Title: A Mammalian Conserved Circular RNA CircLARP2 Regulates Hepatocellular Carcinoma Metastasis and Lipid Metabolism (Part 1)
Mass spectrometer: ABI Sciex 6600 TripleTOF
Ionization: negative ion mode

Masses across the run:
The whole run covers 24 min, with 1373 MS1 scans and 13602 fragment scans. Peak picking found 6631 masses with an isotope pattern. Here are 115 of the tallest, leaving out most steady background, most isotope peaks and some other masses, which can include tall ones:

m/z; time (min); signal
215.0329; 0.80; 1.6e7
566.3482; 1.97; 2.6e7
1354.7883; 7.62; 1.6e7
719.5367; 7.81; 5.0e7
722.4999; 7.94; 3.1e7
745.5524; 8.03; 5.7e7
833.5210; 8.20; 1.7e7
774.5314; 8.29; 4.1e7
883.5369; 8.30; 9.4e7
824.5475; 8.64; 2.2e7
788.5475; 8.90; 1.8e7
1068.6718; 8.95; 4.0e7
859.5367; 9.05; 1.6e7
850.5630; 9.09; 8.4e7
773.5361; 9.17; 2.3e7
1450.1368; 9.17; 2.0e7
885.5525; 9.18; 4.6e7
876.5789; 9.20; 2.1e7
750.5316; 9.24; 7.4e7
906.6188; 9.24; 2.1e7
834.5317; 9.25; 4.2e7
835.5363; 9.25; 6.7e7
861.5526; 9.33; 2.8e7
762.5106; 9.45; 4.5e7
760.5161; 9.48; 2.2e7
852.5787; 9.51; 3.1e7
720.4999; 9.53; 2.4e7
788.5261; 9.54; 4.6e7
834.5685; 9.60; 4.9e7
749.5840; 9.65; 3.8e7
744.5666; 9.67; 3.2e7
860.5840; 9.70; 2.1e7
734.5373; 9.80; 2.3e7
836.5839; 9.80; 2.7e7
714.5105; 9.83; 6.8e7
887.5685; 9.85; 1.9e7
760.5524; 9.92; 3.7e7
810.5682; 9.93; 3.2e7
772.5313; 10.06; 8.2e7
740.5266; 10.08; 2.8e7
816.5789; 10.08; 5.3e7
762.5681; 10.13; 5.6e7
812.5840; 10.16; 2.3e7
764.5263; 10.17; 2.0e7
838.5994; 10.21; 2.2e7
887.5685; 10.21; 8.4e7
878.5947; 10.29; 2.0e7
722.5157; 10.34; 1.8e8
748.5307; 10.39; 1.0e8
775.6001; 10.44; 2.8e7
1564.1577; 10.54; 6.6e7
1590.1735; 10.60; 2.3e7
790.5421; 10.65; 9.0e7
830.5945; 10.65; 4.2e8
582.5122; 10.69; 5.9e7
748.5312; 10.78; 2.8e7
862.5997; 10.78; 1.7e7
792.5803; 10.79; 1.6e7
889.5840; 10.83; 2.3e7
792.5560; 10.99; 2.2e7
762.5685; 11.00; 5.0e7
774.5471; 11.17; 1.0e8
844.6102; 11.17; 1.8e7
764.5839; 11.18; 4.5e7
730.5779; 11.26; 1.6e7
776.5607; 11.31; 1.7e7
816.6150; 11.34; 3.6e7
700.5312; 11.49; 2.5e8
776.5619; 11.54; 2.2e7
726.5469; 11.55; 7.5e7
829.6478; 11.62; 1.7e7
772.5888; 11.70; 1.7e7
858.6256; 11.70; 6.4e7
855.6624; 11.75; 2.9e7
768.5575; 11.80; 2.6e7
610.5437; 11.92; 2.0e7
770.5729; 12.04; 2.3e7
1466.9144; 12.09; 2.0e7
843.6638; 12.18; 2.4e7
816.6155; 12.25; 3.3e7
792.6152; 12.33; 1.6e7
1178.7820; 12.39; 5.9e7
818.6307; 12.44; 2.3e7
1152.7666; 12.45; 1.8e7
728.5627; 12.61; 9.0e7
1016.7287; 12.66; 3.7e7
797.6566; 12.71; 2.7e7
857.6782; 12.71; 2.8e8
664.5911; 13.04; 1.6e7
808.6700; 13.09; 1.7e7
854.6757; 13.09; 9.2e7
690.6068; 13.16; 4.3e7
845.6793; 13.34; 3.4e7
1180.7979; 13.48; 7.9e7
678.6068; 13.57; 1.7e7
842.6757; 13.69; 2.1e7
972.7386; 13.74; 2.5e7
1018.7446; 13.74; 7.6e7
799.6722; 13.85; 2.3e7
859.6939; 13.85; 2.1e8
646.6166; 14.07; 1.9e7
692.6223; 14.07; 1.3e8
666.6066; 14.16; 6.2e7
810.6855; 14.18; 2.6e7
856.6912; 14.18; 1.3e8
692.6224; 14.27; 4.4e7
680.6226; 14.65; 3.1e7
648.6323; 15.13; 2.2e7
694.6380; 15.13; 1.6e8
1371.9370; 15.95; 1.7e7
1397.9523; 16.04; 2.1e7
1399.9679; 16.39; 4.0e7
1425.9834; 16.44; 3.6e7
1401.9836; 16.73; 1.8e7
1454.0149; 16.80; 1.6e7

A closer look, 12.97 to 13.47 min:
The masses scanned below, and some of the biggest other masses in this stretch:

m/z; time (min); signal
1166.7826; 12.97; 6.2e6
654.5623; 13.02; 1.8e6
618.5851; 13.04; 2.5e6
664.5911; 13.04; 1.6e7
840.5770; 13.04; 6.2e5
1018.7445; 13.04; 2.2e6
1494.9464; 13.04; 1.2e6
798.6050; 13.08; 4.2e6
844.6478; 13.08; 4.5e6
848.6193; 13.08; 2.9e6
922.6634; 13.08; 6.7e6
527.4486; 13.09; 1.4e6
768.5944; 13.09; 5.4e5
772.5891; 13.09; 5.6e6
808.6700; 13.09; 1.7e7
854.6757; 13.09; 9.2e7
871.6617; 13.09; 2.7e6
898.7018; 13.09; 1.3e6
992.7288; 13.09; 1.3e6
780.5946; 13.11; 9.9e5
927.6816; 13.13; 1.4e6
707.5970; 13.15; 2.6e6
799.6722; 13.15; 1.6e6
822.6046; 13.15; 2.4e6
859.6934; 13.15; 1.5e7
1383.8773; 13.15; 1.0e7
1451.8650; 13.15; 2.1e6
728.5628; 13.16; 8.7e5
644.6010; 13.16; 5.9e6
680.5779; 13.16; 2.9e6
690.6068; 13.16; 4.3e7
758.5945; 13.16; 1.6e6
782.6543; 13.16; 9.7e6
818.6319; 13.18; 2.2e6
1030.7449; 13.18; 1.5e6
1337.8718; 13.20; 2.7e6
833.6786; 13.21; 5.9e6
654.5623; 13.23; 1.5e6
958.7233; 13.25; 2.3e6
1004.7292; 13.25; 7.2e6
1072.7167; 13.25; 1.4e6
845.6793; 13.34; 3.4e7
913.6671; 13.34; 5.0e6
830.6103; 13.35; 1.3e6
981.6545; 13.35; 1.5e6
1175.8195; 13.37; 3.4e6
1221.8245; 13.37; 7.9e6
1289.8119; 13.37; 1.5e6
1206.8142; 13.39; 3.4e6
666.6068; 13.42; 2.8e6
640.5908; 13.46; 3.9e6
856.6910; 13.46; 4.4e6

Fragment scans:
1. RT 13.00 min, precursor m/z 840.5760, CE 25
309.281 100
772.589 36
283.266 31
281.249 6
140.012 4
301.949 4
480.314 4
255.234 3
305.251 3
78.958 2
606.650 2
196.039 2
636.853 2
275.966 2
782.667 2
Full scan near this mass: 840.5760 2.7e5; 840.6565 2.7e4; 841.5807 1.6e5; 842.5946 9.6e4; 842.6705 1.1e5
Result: A weak lead: PE 38:1, C43H84NO8P, [M-H+HCOONa]-. Another ion of the same compound would help confirm this.
Peak formulas, by exact mass: m/z 772.589 C43H83NO8P-; m/z 309.281 C20H37O2-; m/z 283.266 C18H35O2-; m/z 281.249 C18H33O2-

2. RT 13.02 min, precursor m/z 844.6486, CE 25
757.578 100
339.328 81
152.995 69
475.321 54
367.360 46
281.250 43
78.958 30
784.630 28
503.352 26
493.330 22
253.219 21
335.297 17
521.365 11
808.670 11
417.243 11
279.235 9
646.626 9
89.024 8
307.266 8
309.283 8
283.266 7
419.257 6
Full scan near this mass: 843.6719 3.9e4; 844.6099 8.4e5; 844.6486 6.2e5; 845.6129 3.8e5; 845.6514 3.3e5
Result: The ion is C48H91ClNO8-. Another ion of the same compound would help confirm this.
Peak formulas, by exact mass: m/z 808.670 C48H90NO8-; m/z 757.578 C44H82ClO7-; m/z 503.352 C28H52ClO5-; m/z 475.321 C26H48ClO5-; m/z 419.257 C22H40ClO5-; m/z 417.243 C22H38ClO5-; m/z 367.360 C24H47O2-; m/z 339.328 C22H43O2-; m/z 335.297 C22H39O2-; m/z 307.266 C20H35O2-; m/z 283.266 C18H35O2-; m/z 281.250 C18H33O2-; m/z 253.219 C16H29O2-; m/z 152.995 C4H6ClO4-

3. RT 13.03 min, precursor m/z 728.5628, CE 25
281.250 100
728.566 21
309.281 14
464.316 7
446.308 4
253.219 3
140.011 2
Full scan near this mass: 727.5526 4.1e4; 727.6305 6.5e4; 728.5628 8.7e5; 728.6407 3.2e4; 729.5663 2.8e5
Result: Likely formula C41H80NO7P ([M-H]-, ion C41H79NO7P-). Likely class: Glycerophospholipids.
Peak formulas, by exact mass: m/z 728.566 C41H79NO7P- precursor; m/z 464.316 C23H47NO6P-; m/z 309.281 C20H37O2-; m/z 281.250 C18H33O2-

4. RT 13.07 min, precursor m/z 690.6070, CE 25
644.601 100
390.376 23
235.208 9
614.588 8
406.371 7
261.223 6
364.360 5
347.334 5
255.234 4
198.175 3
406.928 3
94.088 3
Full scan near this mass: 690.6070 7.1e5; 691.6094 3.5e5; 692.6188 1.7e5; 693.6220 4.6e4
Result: The ion is C43H80NO5-.
Peak formulas, by exact mass: m/z 644.601 C42H78NO3-; m/z 406.371 C26H48NO2-; m/z 390.376 C26H48NO-; m/z 364.360 C24H46NO-; m/z 347.334 C24H43O-; m/z 261.223 C18H29O-; m/z 235.208 C16H27O-

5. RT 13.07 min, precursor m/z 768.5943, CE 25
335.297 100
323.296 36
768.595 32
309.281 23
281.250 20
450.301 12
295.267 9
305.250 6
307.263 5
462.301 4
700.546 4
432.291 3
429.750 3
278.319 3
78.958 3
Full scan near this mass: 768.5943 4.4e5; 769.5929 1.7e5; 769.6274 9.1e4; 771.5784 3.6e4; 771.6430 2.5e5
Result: Likely formula C44H84NO7P ([M-H]-, ion C44H83NO7P-). Likely class: Glycerophospholipids.
Peak formulas, by exact mass: m/z 768.595 C44H83NO7P- precursor; m/z 700.546 C43H75NO4P-; m/z 462.301 C23H45NO6P-; m/z 450.301 C22H45NO6P-; m/z 335.297 C22H39O2-; m/z 323.296 C21H39O2-; m/z 309.281 C20H37O2-; m/z 305.250 C20H33O2-; m/z 281.250 C18H33O2-

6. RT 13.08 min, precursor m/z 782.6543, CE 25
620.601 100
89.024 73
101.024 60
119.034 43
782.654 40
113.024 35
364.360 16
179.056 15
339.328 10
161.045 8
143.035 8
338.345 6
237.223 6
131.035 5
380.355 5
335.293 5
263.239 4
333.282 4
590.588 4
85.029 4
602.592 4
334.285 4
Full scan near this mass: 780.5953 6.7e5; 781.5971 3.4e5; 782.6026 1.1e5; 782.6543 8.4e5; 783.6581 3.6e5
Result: [M-H]- of HexCer 40:1;O2, C46H89NO8.
Peak formulas, by exact mass: m/z 782.654 C46H88NO8- precursor; m/z 620.601 C40H78NO3-; m/z 380.355 C24H46NO2-; m/z 364.360 C24H46NO-; m/z 339.328 C22H43O2-; m/z 263.239 C18H31O-; m/z 237.223 C16H29O-; m/z 179.056 C6H11O6-; m/z 143.035 C6H7O4-; m/z 131.035 C5H7O4-; m/z 119.034 C4H7O4-

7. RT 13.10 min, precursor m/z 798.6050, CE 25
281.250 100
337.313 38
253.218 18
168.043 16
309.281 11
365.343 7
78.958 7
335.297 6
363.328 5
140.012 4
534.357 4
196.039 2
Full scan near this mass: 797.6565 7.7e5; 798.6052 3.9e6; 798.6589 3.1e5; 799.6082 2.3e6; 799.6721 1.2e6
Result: Lipid: PE 18:1_22:1 (C45H86NO8P, [M-H]-).
Peak formulas, by exact mass: m/z 365.343 C24H45O2-; m/z 363.328 C24H43O2-; m/z 337.313 C22H41O2-; m/z 335.297 C22H39O2-; m/z 309.281 C20H37O2-; m/z 281.250 C18H33O2-; m/z 253.218 C16H29O2-; m/z 168.043 C4H11NO4P-

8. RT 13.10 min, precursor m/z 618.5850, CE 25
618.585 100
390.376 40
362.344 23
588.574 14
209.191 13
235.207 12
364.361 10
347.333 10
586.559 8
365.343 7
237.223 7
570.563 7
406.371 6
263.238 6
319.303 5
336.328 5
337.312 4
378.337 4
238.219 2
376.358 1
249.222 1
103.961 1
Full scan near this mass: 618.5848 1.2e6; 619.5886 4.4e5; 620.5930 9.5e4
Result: The ion is C40H76NO3-. Likely class: Sphingolipids.
Peak formulas, by exact mass: m/z 618.585 C40H76NO3- precursor; m/z 588.574 C39H74NO2-; m/z 586.559 C39H72NO2-; m/z 570.563 C39H72NO-; m/z 406.371 C26H48NO2-; m/z 390.376 C26H48NO-; m/z 365.343 C24H45O2-; m/z 362.344 C24H44NO-; m/z 347.333 C24H43O-; m/z 337.312 C22H41O2-; m/z 336.328 C22H42NO-; m/z 238.219 C15H28NO-; m/z 237.223 C16H29O-; m/z 235.207 C16H27O-; m/z 209.191 C14H25O-

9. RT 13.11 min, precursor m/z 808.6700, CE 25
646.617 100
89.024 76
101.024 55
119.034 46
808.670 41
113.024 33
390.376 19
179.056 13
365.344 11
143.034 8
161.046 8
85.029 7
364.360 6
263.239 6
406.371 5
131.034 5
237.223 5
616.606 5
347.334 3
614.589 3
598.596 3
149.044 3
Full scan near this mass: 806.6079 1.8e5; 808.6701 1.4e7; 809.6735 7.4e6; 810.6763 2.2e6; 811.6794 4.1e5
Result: Comes out with scan 2, and the two masses fit one molecule, C48H91NO8, as [M+Cl]- there and [M-H]- here. [M-H]- of HexCer 42:2;O2, C48H91NO8.
Peak formulas, by exact mass: m/z 808.670 C48H90NO8- precursor; m/z 646.617 C42H80NO3-; m/z 616.606 C41H78NO2-; m/z 406.371 C26H48NO2-; m/z 390.376 C26H48NO-; m/z 365.344 C24H45O2-; m/z 364.360 C24H46NO-; m/z 263.239 C18H31O-; m/z 237.223 C16H29O-; m/z 179.056 C6H11O6-; m/z 161.046 C6H9O5-; m/z 143.034 C6H7O4-; m/z 131.034 C5H7O4-; m/z 119.034 C4H7O4-

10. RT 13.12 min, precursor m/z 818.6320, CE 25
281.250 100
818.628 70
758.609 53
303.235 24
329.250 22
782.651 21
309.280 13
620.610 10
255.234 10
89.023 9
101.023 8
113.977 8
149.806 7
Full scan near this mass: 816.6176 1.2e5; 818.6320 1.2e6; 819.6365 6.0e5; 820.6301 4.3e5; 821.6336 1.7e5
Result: Elutes with scan 6, and together they fit one molecule, C46H89NO8, as [M-H]- there and [M+Cl]- here. [M+Cl]- of HexCer 40:1;O2, C46H89NO8. Another ion of the same compound would help confirm this.
Peak formulas, by exact mass: m/z 818.628 C46H89ClNO8- precursor; m/z 758.609 C44H85ClNO6-; m/z 329.250 C22H33O2-; m/z 309.280 C20H37O2-; m/z 303.235 C20H31O2-; m/z 281.250 C18H33O2-; m/z 255.234 C16H31O2-

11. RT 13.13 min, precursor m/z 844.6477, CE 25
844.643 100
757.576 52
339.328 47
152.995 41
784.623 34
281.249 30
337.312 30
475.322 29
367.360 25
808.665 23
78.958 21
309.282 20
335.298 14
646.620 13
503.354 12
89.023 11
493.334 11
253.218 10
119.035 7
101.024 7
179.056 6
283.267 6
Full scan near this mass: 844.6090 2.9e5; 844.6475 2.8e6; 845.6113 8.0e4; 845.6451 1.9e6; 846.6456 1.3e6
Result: Comes out with scan 9, and the two masses fit one molecule, C48H91NO8, as [M-H]- there and [M+Cl]- here. The ion is then C48H91ClNO8-.
Peak formulas, by exact mass: m/z 844.643 C48H91ClNO8- precursor; m/z 784.623 C46H87ClNO6-; m/z 757.576 C44H82ClO7-; m/z 475.322 C26H48ClO5-; m/z 339.328 C22H43O2-; m/z 337.312 C22H41O2-; m/z 281.249 C18H33O2-; m/z 253.218 C16H29O2-; m/z 119.035 C4H7O4-; m/z 101.024 C4H5O3-

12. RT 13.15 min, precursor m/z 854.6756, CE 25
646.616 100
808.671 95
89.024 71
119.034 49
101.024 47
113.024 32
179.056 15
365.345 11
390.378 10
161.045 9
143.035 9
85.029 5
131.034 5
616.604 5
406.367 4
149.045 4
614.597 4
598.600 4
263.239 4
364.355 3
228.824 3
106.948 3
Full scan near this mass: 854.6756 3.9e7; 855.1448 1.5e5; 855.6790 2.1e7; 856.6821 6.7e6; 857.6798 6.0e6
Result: Appears at about the same time as scan 9, and the two masses fit one molecule, C48H91NO8, as [M-H]- there and [M+HCOO]- here. The ion is then C49H92NO10-.
Peak formulas, by exact mass: m/z 808.671 C48H90NO8-; m/z 646.616 C42H80NO3-; m/z 616.604 C41H78NO2-; m/z 179.056 C6H11O6-; m/z 161.045 C6H9O5-; m/z 143.035 C6H7O4-; m/z 131.034 C5H7O4-; m/z 119.034 C4H7O4-; m/z 85.029 C4H5O2-

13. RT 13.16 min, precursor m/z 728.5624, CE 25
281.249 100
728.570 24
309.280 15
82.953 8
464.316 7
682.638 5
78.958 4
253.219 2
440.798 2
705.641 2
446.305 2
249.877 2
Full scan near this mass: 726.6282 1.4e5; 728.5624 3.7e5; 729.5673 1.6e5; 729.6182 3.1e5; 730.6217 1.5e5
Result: Likely formula C41H80NO7P ([M-H]-, ion C41H79NO7P-). Likely class: Glycerophospholipids.
Peak formulas, by exact mass: m/z 728.570 C41H79NO7P- precursor; m/z 464.316 C23H47NO6P-; m/z 309.280 C20H37O2-; m/z 281.249 C18H33O2-

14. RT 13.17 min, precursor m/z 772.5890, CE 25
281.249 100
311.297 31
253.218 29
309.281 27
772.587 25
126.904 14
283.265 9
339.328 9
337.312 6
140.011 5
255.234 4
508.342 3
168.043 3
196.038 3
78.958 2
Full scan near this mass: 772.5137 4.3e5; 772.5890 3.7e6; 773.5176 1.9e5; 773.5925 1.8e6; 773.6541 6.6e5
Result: phosphatidylethanolamine; PE 18:1_20:0; C43H84NO8P; [M-H]-. Double-bond positions are not determined.
Peak formulas, by exact mass: m/z 772.587 C43H83NO8P- precursor; m/z 339.328 C22H43O2-; m/z 337.312 C22H41O2-; m/z 311.297 C20H39O2-; m/z 309.281 C20H37O2-; m/z 283.265 C18H35O2-; m/z 281.249 C18H33O2-; m/z 253.218 C16H29O2-; m/z 140.011 C2H7NO4P-

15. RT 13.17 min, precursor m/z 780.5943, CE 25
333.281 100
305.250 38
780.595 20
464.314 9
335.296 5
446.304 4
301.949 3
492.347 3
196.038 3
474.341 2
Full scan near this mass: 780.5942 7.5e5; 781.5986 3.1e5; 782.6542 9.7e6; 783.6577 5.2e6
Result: Likely formula C45H84NO7P ([M-H]-, ion C45H83NO7P-). Likely class: Glycerophospholipids.
Peak formulas, by exact mass: m/z 780.595 C45H83NO7P- precursor; m/z 446.304 C23H45NO5P-; m/z 335.296 C22H39O2-; m/z 333.281 C22H37O2-; m/z 305.250 C20H33O2-

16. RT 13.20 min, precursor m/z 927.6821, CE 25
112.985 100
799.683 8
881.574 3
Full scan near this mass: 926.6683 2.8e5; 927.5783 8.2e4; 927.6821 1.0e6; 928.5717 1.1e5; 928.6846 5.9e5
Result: The ion is C49H97N2NaO10P-. Another ion of the same compound would help confirm this.

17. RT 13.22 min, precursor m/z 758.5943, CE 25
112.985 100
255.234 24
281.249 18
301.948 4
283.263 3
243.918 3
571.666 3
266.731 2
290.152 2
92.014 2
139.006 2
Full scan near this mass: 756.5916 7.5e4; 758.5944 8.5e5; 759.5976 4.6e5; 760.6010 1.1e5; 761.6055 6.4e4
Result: Appears at about the same time as scan 4, and the two masses fit one molecule, C42H79NO3, as [M+HCOO]- there and [M+HCOO+HCOONa]- here. The ion is then C44H81NNaO7-.

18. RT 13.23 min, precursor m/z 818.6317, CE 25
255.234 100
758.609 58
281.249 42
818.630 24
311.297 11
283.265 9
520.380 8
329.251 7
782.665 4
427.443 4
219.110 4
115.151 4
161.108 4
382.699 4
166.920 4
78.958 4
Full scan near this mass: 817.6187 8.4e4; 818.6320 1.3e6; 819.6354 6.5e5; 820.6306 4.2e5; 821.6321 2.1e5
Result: Appears at about the same time as scan 6, and together they fit one molecule, C46H89NO8, as [M-H]- there and [M+Cl]- here. From this scan alone: A weak lead: PC O-36:1, C44H88NO7P, [M+HCOO]-.
Peak formulas, by exact mass: m/z 818.630 C45H89NO9P- precursor; m/z 758.609 C43H85NO7P-; m/z 520.380 C27H55NO6P-; m/z 311.297 C20H39O2-; m/z 283.265 C18H35O2-; m/z 281.249 C18H33O2-; m/z 255.234 C16H31O2-

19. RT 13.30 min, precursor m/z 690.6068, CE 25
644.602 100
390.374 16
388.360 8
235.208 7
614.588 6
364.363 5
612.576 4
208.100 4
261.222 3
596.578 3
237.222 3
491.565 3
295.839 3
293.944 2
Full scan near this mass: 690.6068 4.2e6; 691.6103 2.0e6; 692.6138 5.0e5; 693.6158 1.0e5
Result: The ion is C43H80NO5-.
Peak formulas, by exact mass: m/z 644.602 C42H78NO3-; m/z 390.374 C26H48NO-; m/z 388.360 C26H46NO-; m/z 235.208 C16H27O-

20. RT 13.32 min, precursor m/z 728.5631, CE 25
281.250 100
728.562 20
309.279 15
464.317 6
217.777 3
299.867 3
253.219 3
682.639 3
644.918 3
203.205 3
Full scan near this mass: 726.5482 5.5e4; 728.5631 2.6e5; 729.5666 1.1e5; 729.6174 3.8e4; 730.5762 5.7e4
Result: Likely formula C41H80NO7P ([M-H]-, ion C41H79NO7P-). Likely class: Glycerophospholipids.
Peak formulas, by exact mass: m/z 728.562 C41H79NO7P- precursor; m/z 464.317 C23H47NO6P-; m/z 281.250 C18H33O2-

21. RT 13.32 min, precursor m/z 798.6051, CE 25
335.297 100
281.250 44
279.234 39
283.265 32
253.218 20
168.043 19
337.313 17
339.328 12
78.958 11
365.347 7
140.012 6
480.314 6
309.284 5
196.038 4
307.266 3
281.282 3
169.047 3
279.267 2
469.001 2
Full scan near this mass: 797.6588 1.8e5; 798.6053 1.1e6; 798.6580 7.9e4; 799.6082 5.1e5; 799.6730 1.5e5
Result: phosphatidylethanolamine; PE 40:2; C45H86NO8P; [M-H]-.
Peak formulas, by exact mass: m/z 339.328 C22H43O2-; m/z 337.313 C22H41O2-; m/z 335.297 C22H39O2-; m/z 283.265 C18H35O2-; m/z 281.250 C18H33O2-; m/z 279.234 C18H31O2-; m/z 253.218 C16H29O2-; m/z 168.043 C4H11NO4P-; m/z 140.012 C2H7NO4P-

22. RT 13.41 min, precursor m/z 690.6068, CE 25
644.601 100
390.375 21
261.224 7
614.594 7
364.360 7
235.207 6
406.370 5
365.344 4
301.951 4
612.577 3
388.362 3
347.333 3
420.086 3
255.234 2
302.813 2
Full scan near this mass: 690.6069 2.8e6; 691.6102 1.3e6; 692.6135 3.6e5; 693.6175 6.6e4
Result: The ion is C43H80NO5-.
Peak formulas, by exact mass: m/z 644.601 C42H78NO3-; m/z 406.370 C26H48NO2-; m/z 390.375 C26H48NO-; m/z 365.344 C24H45O2-; m/z 364.360 C24H46NO-; m/z 261.224 C18H29O-; m/z 235.207 C16H27O-

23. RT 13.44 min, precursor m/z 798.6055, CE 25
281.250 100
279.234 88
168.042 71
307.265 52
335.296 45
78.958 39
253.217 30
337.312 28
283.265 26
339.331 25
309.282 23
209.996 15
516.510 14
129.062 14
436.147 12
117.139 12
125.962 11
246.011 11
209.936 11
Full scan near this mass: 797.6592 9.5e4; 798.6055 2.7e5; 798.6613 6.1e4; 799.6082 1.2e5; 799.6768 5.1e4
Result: Likely formula C45H86NO8P ([M-H]-, ion C45H85NO8P-). Likely class: Glycerophospholipids.
Peak formulas, by exact mass: m/z 337.312 C22H41O2-; m/z 335.296 C22H39O2-; m/z 309.282 C20H37O2-; m/z 307.265 C20H35O2-; m/z 283.265 C18H35O2-; m/z 281.250 C18H33O2-; m/z 279.234 C18H31O2-; m/z 253.217 C16H29O2-; m/z 209.996 C8H5NO4P-; m/z 168.042 C8H8O4-•

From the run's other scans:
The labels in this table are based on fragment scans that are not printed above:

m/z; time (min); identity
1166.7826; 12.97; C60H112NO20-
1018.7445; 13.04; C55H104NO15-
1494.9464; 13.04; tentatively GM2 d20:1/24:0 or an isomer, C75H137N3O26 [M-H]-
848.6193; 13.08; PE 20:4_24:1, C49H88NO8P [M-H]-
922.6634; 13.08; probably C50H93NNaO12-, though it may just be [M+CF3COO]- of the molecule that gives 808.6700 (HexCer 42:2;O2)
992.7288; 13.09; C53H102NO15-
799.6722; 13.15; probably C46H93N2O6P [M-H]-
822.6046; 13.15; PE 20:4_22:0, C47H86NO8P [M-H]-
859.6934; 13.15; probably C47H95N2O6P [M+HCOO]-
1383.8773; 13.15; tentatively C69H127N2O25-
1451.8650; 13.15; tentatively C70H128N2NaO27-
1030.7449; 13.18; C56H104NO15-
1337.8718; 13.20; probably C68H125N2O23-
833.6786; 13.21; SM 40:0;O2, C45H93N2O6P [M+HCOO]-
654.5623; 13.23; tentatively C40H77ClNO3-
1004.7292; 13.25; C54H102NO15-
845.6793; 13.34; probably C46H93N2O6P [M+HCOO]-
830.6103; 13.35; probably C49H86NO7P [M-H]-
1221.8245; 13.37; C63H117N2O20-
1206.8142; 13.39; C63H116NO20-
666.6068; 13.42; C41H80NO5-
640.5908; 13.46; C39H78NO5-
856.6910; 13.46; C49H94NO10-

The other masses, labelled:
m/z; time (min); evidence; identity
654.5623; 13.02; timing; probably [M+Cl]- of the molecule that gives 618.5851 (C40H77NO3)
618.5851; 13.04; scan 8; C40H76NO3-, which with 664.5911 and 654.5623 fits [M-H]- of C40H77NO3
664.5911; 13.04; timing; probably [M+HCOO]- of the molecule that gives 618.5851 (C40H77NO3)
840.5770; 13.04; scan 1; tentatively PE 38:1, C43H84NO8P [M-H+HCOONa]-
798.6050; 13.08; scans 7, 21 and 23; PE 18:1_22:1, C45H86NO8P [M-H]-
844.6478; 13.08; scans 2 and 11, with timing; probably [M+Cl]- of the molecule that gives 808.6700 (HexCer 42:2;O2)
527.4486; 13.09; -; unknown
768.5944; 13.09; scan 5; probably C44H84NO7P [M-H]-
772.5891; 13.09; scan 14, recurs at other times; PE 18:1_20:0, C43H84NO8P [M-H]- (perhaps background, or a peak's tail)
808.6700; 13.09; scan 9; HexCer 42:2;O2, C48H91NO8 [M-H]-
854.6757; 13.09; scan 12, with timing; probably [M+HCOO]- of the molecule that gives 808.6700 (HexCer 42:2;O2)
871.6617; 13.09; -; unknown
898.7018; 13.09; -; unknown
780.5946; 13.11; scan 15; probably C45H84NO7P [M-H]-
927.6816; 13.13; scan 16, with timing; probably [M+HCOO+HCOONa]- of the molecule that gives 859.6934 (C47H95N2O6P)
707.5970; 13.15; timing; probably [M+NO3]- of the molecule that gives 690.6068 (C42H79NO3)
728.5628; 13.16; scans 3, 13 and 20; probably C41H80NO7P [M-H]-
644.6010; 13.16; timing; probably [M-H]- of the molecule that gives 690.6068 (C42H79NO3)
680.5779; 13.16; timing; probably [M+Cl]- of the molecule that gives 690.6068 (C42H79NO3)
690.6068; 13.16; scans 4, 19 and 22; C43H80NO5-, which with 644.6010, 680.5779, 707.5970 and 758.5945 fits [M+HCOO]- of C42H79NO3
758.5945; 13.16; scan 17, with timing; probably [M+HCOO+HCOONa]- of the molecule that gives 690.6068 (C42H79NO3)
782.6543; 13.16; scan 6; HexCer 40:1;O2, C46H89NO8 [M-H]-
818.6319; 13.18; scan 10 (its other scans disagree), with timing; probably [M+Cl]- of the molecule that gives 782.6543 (HexCer 40:1;O2)
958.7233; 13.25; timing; probably [M-H]- of the molecule that gives 1004.7292 (C53H101NO13)
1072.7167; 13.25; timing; probably [M+HCOO+HCOONa]- of the molecule that gives 1004.7292 (C53H101NO13)
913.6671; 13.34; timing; probably [M+HCOO+HCOONa]- of the molecule that gives 845.6793 (C46H93N2O6P)
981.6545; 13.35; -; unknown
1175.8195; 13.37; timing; probably [M-H]- of the molecule that gives 1221.8245 (C62H116N2O18)
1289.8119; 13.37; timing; probably [M+HCOO+HCOONa]- of the molecule that gives 1221.8245 (C62H116N2O18)

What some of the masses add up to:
- At 13.04 min, 3 masses probably come from one molecule, C40H77NO3: 618.5851 [M-H]-, 664.5911 [M+HCOO]- and 654.5623 [M+Cl]-.
- At 13.09 min, 3 masses probably come from one molecule, HexCer 42:2;O2 (C48H91NO8): 808.6700 [M-H]-, 854.6757 [M+HCOO]- and 844.6478 [M+Cl]-.
- At 13.15 min, 2 masses probably come from one molecule, C47H95N2O6P: 859.6934 [M+HCOO]- and 927.6816 [M+HCOO+HCOONa]-.
- At 13.16 min, 2 masses probably come from one molecule, HexCer 40:1;O2 (C46H89NO8): 782.6543 [M-H]- and 818.6319 [M+Cl]-.
- At 13.16 min, 5 masses probably come from one molecule, C42H79NO3: 690.6068 [M+HCOO]-, 644.6010 [M-H]-, 680.5779 [M+Cl]-, 707.5970 [M+NO3]- and 758.5945 [M+HCOO+HCOONa]-.
- At 13.25 min, 3 masses probably come from one molecule, C53H101NO13: 1004.7292 [M+HCOO]-, 958.7233 [M-H]- and 1072.7167 [M+HCOO+HCOONa]-.
- At 13.34 min, 2 masses probably come from one molecule, C46H93N2O6P: 845.6793 [M+HCOO]- and 913.6671 [M+HCOO+HCOONa]-.
- At 13.37 min, 3 masses probably come from one molecule, C62H116N2O18: 1221.8245 [M+HCOO]-, 1175.8195 [M-H]- and 1289.8119 [M+HCOO+HCOONa]-.